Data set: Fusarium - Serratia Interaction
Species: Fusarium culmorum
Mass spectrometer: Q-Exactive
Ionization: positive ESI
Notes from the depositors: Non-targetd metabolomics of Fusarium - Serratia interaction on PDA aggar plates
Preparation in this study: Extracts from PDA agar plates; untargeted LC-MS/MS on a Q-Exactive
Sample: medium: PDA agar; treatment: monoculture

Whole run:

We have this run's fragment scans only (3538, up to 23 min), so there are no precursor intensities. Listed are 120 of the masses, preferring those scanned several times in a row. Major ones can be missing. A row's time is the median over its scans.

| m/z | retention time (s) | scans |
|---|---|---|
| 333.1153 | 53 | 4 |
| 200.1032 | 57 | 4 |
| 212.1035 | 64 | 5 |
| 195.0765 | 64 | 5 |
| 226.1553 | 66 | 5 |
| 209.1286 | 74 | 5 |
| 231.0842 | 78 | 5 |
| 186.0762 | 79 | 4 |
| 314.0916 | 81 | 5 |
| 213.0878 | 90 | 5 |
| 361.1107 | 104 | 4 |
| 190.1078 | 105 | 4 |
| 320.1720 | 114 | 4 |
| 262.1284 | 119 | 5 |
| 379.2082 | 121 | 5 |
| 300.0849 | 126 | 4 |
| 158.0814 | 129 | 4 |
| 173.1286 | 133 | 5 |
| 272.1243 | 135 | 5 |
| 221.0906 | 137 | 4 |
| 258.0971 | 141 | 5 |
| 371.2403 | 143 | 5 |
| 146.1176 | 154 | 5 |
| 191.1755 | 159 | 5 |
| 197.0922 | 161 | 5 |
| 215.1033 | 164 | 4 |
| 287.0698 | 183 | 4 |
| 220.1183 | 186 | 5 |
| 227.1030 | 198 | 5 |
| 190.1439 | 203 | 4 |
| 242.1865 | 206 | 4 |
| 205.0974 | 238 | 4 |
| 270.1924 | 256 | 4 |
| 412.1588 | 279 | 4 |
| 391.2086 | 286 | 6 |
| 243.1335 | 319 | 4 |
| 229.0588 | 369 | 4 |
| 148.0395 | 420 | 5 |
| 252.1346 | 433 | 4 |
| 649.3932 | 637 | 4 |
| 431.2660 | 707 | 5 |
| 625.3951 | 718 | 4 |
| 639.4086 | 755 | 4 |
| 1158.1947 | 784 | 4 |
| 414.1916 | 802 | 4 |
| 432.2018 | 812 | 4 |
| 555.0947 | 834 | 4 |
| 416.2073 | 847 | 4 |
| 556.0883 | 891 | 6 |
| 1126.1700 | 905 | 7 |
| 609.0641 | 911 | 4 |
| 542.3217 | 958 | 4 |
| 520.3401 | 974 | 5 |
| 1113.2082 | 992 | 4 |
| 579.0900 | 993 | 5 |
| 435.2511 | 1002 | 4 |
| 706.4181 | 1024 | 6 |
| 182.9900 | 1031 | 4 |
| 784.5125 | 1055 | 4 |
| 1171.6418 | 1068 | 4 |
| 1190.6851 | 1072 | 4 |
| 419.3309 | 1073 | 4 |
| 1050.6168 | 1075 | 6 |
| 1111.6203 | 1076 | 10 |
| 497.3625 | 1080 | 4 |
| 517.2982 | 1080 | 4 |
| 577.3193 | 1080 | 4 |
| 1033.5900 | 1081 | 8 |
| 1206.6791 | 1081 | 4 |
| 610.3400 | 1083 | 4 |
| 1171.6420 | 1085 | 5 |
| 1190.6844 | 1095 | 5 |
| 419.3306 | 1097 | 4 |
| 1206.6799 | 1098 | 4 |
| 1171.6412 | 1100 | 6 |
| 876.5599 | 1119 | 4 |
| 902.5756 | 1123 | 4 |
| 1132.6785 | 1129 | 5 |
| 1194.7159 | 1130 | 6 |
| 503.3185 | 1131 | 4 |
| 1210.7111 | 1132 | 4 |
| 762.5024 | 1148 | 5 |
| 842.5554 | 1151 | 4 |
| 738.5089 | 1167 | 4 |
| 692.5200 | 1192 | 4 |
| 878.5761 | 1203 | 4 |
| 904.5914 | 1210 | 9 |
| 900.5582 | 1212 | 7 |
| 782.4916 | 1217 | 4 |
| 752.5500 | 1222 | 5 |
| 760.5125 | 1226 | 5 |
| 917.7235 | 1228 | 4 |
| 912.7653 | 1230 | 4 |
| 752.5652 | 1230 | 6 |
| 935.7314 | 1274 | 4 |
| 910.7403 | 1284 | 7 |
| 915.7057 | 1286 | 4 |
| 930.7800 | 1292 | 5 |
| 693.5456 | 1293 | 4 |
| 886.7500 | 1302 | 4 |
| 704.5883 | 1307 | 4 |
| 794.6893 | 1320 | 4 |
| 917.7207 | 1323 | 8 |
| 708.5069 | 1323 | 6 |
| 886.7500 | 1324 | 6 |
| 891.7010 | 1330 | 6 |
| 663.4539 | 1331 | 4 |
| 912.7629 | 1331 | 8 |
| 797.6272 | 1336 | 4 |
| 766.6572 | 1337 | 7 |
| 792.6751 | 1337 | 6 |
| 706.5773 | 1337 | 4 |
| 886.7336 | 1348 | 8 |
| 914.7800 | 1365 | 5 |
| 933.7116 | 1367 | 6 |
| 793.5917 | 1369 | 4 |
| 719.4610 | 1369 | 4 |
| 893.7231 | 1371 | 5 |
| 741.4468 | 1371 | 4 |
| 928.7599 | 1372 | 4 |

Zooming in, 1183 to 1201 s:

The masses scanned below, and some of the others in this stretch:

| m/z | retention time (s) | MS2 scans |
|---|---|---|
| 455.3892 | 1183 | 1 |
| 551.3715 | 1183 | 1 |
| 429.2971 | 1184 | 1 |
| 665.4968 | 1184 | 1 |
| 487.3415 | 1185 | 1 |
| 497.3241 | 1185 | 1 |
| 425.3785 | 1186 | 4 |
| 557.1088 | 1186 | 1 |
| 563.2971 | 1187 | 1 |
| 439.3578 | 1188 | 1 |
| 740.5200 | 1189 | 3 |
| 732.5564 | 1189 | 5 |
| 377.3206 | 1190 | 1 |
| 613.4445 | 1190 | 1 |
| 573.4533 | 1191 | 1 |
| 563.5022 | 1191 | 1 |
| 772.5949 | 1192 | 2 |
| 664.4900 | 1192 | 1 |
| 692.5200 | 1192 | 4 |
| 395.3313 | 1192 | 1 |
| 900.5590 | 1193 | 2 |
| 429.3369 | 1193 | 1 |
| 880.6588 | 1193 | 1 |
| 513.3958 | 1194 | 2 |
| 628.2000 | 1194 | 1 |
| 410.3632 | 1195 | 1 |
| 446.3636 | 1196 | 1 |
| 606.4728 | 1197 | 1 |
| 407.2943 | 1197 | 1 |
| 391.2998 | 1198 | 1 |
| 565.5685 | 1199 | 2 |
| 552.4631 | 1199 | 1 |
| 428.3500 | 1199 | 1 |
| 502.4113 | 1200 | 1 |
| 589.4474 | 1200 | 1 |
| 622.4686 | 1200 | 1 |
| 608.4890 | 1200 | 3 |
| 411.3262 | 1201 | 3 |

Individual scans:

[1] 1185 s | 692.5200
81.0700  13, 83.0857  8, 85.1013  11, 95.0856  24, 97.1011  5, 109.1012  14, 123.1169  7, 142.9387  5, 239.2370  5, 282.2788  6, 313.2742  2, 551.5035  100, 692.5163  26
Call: Fragments are those of a phosphatidylethanolamine. Mass fits PE 32:0, C37H74NO8P, as [M+H]+. Sum composition; the individual chains are not resolved.
Annotated peaks: 81.0700 C6H9+; 83.0857 C6H11+; 85.1013 C6H13+; 95.0856 C7H11+; 97.1011 C7H13+; 109.1012 C8H13+; 123.1169 C9H15+; 239.2370 C16H31O+; 282.2788 C18H36NO+; 551.5035 C35H67O4+ (loss of C2H8NO4P); 692.5163 C37H75NO8P+ precursor

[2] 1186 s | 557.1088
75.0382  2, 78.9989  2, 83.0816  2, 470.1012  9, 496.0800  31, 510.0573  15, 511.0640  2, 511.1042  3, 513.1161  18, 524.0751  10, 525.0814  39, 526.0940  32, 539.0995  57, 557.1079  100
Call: Ion C30H21O11+, likely [M+H]+ of C30H20O11; structure open. Confidence 0.70.
Annotated peaks: 470.1012 C27H18O8+•; 496.0800 C28H16O9+•; 511.0640 C28H15O10+ (loss of C2H6O); 511.1042 C29H19O9+ (loss of CH2O2); 513.1161 C29H21O9+ (loss of CO2); 524.0751 C29H16O10+•; 525.0814 C29H17O10+ (loss of CH4O); 539.0995 C30H19O10+ (loss of H2O); 557.1079 C30H21O11+ precursor

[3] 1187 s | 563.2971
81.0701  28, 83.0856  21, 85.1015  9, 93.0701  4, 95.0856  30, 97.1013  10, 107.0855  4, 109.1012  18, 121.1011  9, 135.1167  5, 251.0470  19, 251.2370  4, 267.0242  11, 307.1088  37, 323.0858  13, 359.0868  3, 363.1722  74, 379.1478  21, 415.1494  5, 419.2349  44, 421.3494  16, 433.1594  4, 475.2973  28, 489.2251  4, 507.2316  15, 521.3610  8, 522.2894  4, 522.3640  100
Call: By mass alone: 135.1167 C10H15+, 121.1011 C9H13+, 109.1012 C8H13+, 97.1013 C7H13+, 95.0856 C7H11+, 85.1015 C6H13+, 83.0856 C6H11+, 81.0701 C6H9+.

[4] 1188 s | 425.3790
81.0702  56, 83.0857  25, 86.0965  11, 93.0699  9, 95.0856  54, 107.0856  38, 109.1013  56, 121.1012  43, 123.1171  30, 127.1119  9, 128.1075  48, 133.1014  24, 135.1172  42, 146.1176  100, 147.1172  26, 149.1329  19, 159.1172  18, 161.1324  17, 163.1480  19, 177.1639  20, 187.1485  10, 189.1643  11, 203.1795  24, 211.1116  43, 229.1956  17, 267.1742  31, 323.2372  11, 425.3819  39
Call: By mass alone: 163.1480 C12H19+, 161.1324 C12H17+, 159.1172 C12H15+, 149.1329 C11H17+, 147.1172 C11H15+, 135.1172 C10H15+, 133.1014 C10H13+, 128.1075 C7H14NO+, 127.1119 C8H15O+, 123.1171 C9H15+, 121.1012 C9H13+, 109.1013 C8H13+, 107.0856 C8H11+, 95.0856 C7H11+, 93.0699 C7H9+, 86.0965 C5H12N+, 83.0857 C6H11+, 81.0702 C6H9+.

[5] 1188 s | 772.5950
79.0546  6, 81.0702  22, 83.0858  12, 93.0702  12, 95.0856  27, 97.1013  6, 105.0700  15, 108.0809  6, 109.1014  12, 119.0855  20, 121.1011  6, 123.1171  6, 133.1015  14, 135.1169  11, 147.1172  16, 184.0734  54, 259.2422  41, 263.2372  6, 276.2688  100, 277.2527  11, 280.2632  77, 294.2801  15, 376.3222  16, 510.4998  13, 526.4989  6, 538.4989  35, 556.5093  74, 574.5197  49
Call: By mass alone: 147.1172 C11H15+, 135.1169 C10H15+, 133.1015 C10H13+, 123.1171 C9H15+, 121.1011 C9H13+, 119.0855 C9H11+, 109.1014 C8H13+, 108.0809 C7H10N+, 105.0700 C8H9+, 97.1013 C7H13+, 95.0856 C7H11+, 93.0702 C7H9+, 83.0858 C6H11+, 81.0702 C6H9+, 79.0546 C6H7+.

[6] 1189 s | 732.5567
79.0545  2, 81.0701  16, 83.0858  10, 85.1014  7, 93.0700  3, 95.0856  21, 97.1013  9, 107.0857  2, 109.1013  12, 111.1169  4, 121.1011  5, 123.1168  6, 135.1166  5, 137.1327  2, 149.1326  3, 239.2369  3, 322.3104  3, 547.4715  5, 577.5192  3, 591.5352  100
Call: [M+H]+ of PE 35:1, C40H78NO8P (rule-based lipid annotation).
Annotated peaks: 81.0701 C6H9+; 83.0858 C6H11+; 85.1014 C6H13+; 95.0856 C7H11+; 97.1013 C7H13+; 109.1013 C8H13+; 121.1011 C9H13+; 123.1168 C9H15+; 135.1166 C10H15+; 547.4715 C35H63O4+; 591.5352 C38H71O4+ (loss of C2H8NO4P)

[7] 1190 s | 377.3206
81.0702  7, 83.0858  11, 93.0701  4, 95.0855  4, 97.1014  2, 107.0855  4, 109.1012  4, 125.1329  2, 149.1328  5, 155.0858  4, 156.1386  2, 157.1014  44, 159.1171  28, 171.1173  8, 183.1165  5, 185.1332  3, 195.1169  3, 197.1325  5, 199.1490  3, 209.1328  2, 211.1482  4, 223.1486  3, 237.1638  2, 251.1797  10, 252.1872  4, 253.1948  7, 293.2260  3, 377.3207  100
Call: The ion is C28H41+. Confidence 0.99.
Annotated peaks: 81.0702 C6H9+; 83.0858 C6H11+; 93.0701 C7H9+; 95.0855 C7H11+; 107.0855 C8H11+; 109.1012 C8H13+; 149.1328 C11H17+; 155.0858 C12H11+; 157.1014 C12H13+; 159.1171 C12H15+; 171.1173 C13H15+; 183.1165 C14H15+ (loss of C14H26); 185.1332 C14H17+ (loss of C14H24); 195.1169 C15H15+ (loss of C13H26); 197.1325 C15H17+ (loss of C13H24); 199.1490 C15H19+ (loss of C13H22); 211.1482 C16H19+ (loss of C12H22); 223.1486 C17H19+ (loss of C11H22); 251.1797 C19H23+ (loss of C9H18); 253.1948 C19H25+ (loss of C9H16); 293.2260 C22H29+ (loss of C6H12); 377.3207 C28H41+ precursor
Candidates for C28H44O2 [M+H-2H2O]+, with the chance of each: 6% CC1=C(C=CC2=CCCC3(C)C2CCC3C(C)C=CC(C)C(C)C)CC(O)CC1O; 5% CC(C)C(C)C=CC(C)C1CCC2C3=C(CCC21C)C1(C)CCC(O)CC1(O)C=C3 (in silico); 89% other

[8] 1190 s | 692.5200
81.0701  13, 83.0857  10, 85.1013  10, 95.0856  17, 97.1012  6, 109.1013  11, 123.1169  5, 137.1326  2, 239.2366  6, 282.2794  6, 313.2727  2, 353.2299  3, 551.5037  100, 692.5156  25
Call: Level 3: PE 32:0 | C37H74NO8P | [M+H]+.
Annotated peaks: 81.0701 C6H9+; 83.0857 C6H11+; 85.1013 C6H13+; 95.0856 C7H11+; 97.1012 C7H13+; 109.1013 C8H13+; 123.1169 C9H15+; 239.2366 C16H31O+; 282.2794 C18H36NO+; 551.5037 C35H67O4+ (loss of C2H8NO4P); 692.5156 C37H75NO8P+ precursor

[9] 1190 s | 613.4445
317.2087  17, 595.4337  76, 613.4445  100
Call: Ion C36H62NaO6+, likely [M+Na]+ of C36H62O6; structure open. Confidence 0.79.
Annotated peaks: 317.2087 C18H30NaO3+; 595.4337 C36H60NaO5+ (loss of H2O); 613.4445 C36H62NaO6+ precursor
Candidates for C36H62O6 [M+Na]+, with the chance of each: 12% CCCCCC1OC1CC=CCCCCCCCC(=O)OOC(=O)CCCCCCCC=CCC1OC1CCCCC (in silico); 88% other

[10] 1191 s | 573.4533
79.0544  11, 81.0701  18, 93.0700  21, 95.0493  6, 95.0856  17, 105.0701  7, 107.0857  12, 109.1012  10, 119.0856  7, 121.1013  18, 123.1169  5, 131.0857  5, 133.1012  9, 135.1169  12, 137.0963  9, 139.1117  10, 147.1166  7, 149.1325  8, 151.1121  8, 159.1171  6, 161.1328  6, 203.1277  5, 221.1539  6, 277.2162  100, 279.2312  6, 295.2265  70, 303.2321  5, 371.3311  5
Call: Tentative composition C36H61O5+. Confidence 0.78.
Annotated peaks: 79.0544 C6H7+; 81.0701 C6H9+; 93.0700 C7H9+; 95.0493 C6H7O+; 95.0856 C7H11+; 105.0701 C8H9+; 107.0857 C8H11+; 109.1012 C8H13+; 119.0856 C9H11+; 121.1013 C9H13+; 123.1169 C9H15+; 131.0857 C10H11+; 133.1012 C10H13+; 135.1169 C10H15+; 137.0963 C9H13O+; 139.1117 C9H15O+; 147.1166 C11H15+; 149.1325 C11H17+; 151.1121 C10H15O+; 159.1171 C12H15+; 161.1328 C12H17+; 203.1277 C10H19O4+; 221.1539 C14H21O2+; 277.2162 C18H29O2+; 279.2312 C18H31O2+; 295.2265 C18H31O3+; 303.2321 C20H31O2+; 371.3311 C26H43O+

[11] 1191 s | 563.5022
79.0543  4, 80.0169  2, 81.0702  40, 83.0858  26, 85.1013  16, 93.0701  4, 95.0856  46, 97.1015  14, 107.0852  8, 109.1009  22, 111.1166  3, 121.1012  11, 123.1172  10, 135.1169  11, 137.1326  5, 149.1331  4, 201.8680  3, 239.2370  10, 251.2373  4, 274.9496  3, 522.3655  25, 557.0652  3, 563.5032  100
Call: Ion C36H67O4+, likely [M+H-H2O]+ of C36H68O5; structure open. Confidence 0.91. Class: Glycerolipids.
Annotated peaks: 79.0543 C6H7+; 81.0702 C6H9+; 83.0858 C6H11+; 85.1013 C6H13+; 93.0701 C7H9+; 95.0856 C7H11+; 97.1015 C7H13+; 107.0852 C8H11+; 109.1009 C8H13+; 111.1166 C8H15+; 121.1012 C9H13+; 123.1172 C9H15+; 135.1169 C10H15+; 137.1326 C10H17+; 149.1331 C11H17+; 239.2370 C16H31O+; 251.2373 C17H31O+; 563.5032 C36H67O4+ precursor

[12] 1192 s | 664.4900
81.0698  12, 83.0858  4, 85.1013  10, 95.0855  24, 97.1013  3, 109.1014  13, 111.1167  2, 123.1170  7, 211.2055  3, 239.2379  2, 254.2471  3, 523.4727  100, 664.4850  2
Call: phosphatidylethanolamine; PE 30:0; C35H70NO8P; [M+H]+.
Annotated peaks: 81.0698 C6H9+; 83.0858 C6H11+; 85.1013 C6H13+; 95.0855 C7H11+; 109.1014 C8H13+; 123.1170 C9H15+; 523.4727 C33H63O4+ (loss of C2H8NO4P); 664.4850 C35H71NO8P+ precursor

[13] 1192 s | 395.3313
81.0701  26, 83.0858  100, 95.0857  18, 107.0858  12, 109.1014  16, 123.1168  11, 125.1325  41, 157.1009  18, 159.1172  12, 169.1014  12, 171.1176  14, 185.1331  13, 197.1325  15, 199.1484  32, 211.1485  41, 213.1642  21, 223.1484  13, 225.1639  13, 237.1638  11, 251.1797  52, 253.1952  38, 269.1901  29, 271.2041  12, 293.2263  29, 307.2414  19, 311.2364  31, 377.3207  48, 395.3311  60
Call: The ion is C28H43O+. Confidence 1.00. Class: Steroids and steroid derivatives.
Annotated peaks: 81.0701 C6H9+; 83.0858 C6H11+; 95.0857 C7H11+; 107.0858 C8H11+; 109.1014 C8H13+; 123.1168 C9H15+; 125.1325 C9H17+; 157.1009 C12H13+; 159.1172 C12H15+; 169.1014 C13H13+; 171.1176 C13H15+; 185.1331 C14H17+; 197.1325 C15H17+ (loss of C13H26O); 199.1484 C15H19+ (loss of C13H24O); 211.1485 C16H19+ (loss of C12H24O); 213.1642 C16H21+ (loss of C12H22O); 223.1484 C17H19+ (loss of C11H24O); 225.1639 C17H21+ (loss of C11H22O); 237.1638 C18H21+ (loss of C10H22O); 251.1797 C19H23+ (loss of C9H20O); 253.1952 C19H25+ (loss of C9H18O); 269.1901 C19H25O+ (loss of C9H18); 293.2263 C22H29+ (loss of C6H14O); 307.2414 C23H31+ (loss of C5H12O); 311.2364 C22H31O+ (loss of C6H12); 377.3207 C28H41+ (loss of H2O); 395.3311 C28H43O+ precursor
Candidates for C28H42O [M+H]+, with the chance of each: 10% CC(C)C(C)C=CC(C)C1CC=C2C3=C(CCC21C)C1(C)CCC(O)CC1=CC3; 90% other

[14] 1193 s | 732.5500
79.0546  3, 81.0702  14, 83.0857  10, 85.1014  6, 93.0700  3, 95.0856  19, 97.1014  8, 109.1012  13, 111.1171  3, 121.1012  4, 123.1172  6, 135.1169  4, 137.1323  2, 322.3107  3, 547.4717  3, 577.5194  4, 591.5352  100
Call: The ion is C40H79NO8P+. Confidence 1.00. Class: Glycerophospholipids.
Annotated peaks: 81.0702 C6H9+; 83.0857 C6H11+; 85.1014 C6H13+; 95.0856 C7H11+; 97.1014 C7H13+; 109.1012 C8H13+; 121.1012 C9H13+; 123.1172 C9H15+; 577.5194 C37H69O4+ (loss of C3H10NO4P); 591.5352 C38H71O4+ (loss of C2H8NO4P)

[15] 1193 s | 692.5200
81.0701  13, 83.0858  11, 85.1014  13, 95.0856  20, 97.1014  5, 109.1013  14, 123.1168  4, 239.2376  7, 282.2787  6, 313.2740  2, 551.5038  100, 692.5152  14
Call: Fragments are those of a phosphatidylethanolamine. Mass fits PE 32:0, C37H74NO8P, as [M+H]+.
Annotated peaks: 81.0701 C6H9+; 83.0858 C6H11+; 85.1014 C6H13+; 95.0856 C7H11+; 97.1014 C7H13+; 109.1013 C8H13+; 123.1168 C9H15+; 239.2376 C16H31O+; 282.2787 C18H36NO+; 551.5038 C35H67O4+ (loss of C2H8NO4P); 692.5152 C37H75NO8P+ precursor

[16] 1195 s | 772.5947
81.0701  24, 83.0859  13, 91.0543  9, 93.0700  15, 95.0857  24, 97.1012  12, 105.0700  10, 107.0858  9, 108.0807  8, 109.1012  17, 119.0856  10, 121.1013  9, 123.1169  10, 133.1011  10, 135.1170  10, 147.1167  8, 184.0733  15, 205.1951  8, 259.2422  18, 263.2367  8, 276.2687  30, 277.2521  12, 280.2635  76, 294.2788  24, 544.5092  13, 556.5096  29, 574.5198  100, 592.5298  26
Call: A weak lead: HexCer 37:2;O4, C43H81NO10, [M+H]+. Confidence 0.68.
Annotated peaks: 81.0701 C6H9+; 83.0859 C6H11+; 91.0543 C7H7+; 93.0700 C7H9+; 95.0857 C7H11+; 97.1012 C7H13+; 105.0700 C8H9+; 107.0858 C8H11+; 108.0807 C7H10N+; 109.1012 C8H13+; 119.0856 C9H11+; 121.1013 C9H13+; 123.1169 C9H15+; 133.1011 C10H13+; 135.1170 C10H15+; 147.1167 C11H15+; 205.1951 C15H25+; 259.2422 C19H31+; 263.2367 C18H31O+; 276.2687 C19H34N+; 277.2521 C19H33O+; 280.2635 C18H34NO+; 294.2788 C19H36NO+; 544.5092 C36H66NO2+; 574.5198 C37H68NO3+ (loss of C6H14O7); 592.5298 C37H70NO4+ (loss of C6H12O6)

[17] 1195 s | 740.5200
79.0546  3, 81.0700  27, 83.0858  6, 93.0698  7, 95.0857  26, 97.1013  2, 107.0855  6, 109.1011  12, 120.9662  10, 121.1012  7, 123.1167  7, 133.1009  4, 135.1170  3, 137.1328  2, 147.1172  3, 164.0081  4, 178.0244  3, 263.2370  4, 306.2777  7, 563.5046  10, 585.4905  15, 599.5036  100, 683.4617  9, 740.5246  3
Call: Lipid: PE 36:4 (C41H74NO8P, [M+H]+). Only the total of carbons and double bonds is known.
Annotated peaks: 81.0700 C6H9+; 83.0858 C6H11+; 93.0698 C7H9+; 95.0857 C7H11+; 107.0855 C8H11+; 109.1011 C8H13+; 121.1012 C9H13+; 123.1167 C9H15+; 306.2777 C20H36NO+; 563.5046 C36H67O4+ (loss of C5H8NO4P); 585.4905 C38H65O4+ (loss of C3H10NO4P); 599.5036 C39H67O4+ (loss of C2H8NO4P); 683.4617 C38H68O8P+ (loss of C3H7N); 740.5246 C41H75NO8P+ precursor

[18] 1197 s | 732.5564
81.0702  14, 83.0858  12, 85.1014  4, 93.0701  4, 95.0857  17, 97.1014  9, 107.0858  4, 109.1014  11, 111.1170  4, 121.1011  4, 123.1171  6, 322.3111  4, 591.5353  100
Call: [M+H]+ of PE 35:1, C40H78NO8P (rule-based lipid annotation).
Annotated peaks: 81.0702 C6H9+; 83.0858 C6H11+; 85.1014 C6H13+; 95.0857 C7H11+; 97.1014 C7H13+; 109.1014 C8H13+; 121.1011 C9H13+; 123.1171 C9H15+; 322.3111 C21H40NO+; 591.5353 C38H71O4+ (loss of C2H8NO4P)

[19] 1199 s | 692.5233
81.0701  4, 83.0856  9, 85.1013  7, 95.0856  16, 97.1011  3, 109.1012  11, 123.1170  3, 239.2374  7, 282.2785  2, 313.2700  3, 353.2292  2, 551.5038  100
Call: Lipid: PE 32:0 (C37H74NO8P, [M+H]+). Sum composition; the individual chains are not resolved.
Annotated peaks: 81.0701 C6H9+; 83.0856 C6H11+; 85.1013 C6H13+; 95.0856 C7H11+; 109.1012 C8H13+; 239.2374 C16H31O+; 551.5038 C35H67O4+ (loss of C2H8NO4P)

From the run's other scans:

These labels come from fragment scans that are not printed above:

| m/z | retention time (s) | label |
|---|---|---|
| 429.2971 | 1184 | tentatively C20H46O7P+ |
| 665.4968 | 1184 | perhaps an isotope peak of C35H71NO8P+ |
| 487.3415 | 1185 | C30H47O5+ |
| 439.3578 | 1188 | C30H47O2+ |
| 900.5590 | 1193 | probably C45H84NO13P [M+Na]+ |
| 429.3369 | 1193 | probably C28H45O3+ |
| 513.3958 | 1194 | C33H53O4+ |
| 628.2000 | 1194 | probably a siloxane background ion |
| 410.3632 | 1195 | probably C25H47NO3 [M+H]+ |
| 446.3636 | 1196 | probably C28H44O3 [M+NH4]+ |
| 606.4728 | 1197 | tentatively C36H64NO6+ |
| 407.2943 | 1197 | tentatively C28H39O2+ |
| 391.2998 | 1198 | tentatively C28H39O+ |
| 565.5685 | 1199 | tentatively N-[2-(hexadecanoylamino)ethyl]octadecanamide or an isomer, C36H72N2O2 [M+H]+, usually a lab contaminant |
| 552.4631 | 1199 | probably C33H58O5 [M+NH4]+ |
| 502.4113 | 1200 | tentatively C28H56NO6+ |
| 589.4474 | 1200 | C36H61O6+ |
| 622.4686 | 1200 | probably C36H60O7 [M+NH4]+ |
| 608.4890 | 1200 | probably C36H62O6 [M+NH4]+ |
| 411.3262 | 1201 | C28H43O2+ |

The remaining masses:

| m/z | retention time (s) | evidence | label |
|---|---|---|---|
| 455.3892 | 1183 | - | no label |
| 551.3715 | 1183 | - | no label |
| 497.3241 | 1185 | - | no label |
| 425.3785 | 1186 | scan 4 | no label |
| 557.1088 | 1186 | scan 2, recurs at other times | probably C30H20O11 [M+H]+ (perhaps background, or a peak's tail) |
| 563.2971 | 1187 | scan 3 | no label |
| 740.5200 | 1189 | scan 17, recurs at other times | PE 36:4, C41H74NO8P [M+H]+ (perhaps background, or a peak's tail) |
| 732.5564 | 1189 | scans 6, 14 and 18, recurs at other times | PE 35:1, C40H78NO8P [M+H]+ (perhaps background, or a peak's tail) |
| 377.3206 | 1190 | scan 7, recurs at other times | C28H41+ (perhaps background, or a peak's tail) |
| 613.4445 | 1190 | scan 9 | probably C36H62O6 [M+Na]+ |
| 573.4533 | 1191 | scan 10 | tentatively C36H61O5+ |
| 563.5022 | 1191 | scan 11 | probably C36H68O5 [M+H-H2O]+ |
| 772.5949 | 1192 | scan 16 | tentatively HexCer 37:2;O4, C43H81NO10 [M+H]+ |
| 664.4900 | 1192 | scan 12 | PE 30:0, C35H70NO8P [M+H]+ |
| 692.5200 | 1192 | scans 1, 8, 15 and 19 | PE 32:0, C37H74NO8P [M+H]+ |
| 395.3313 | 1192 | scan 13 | C28H43O+ |
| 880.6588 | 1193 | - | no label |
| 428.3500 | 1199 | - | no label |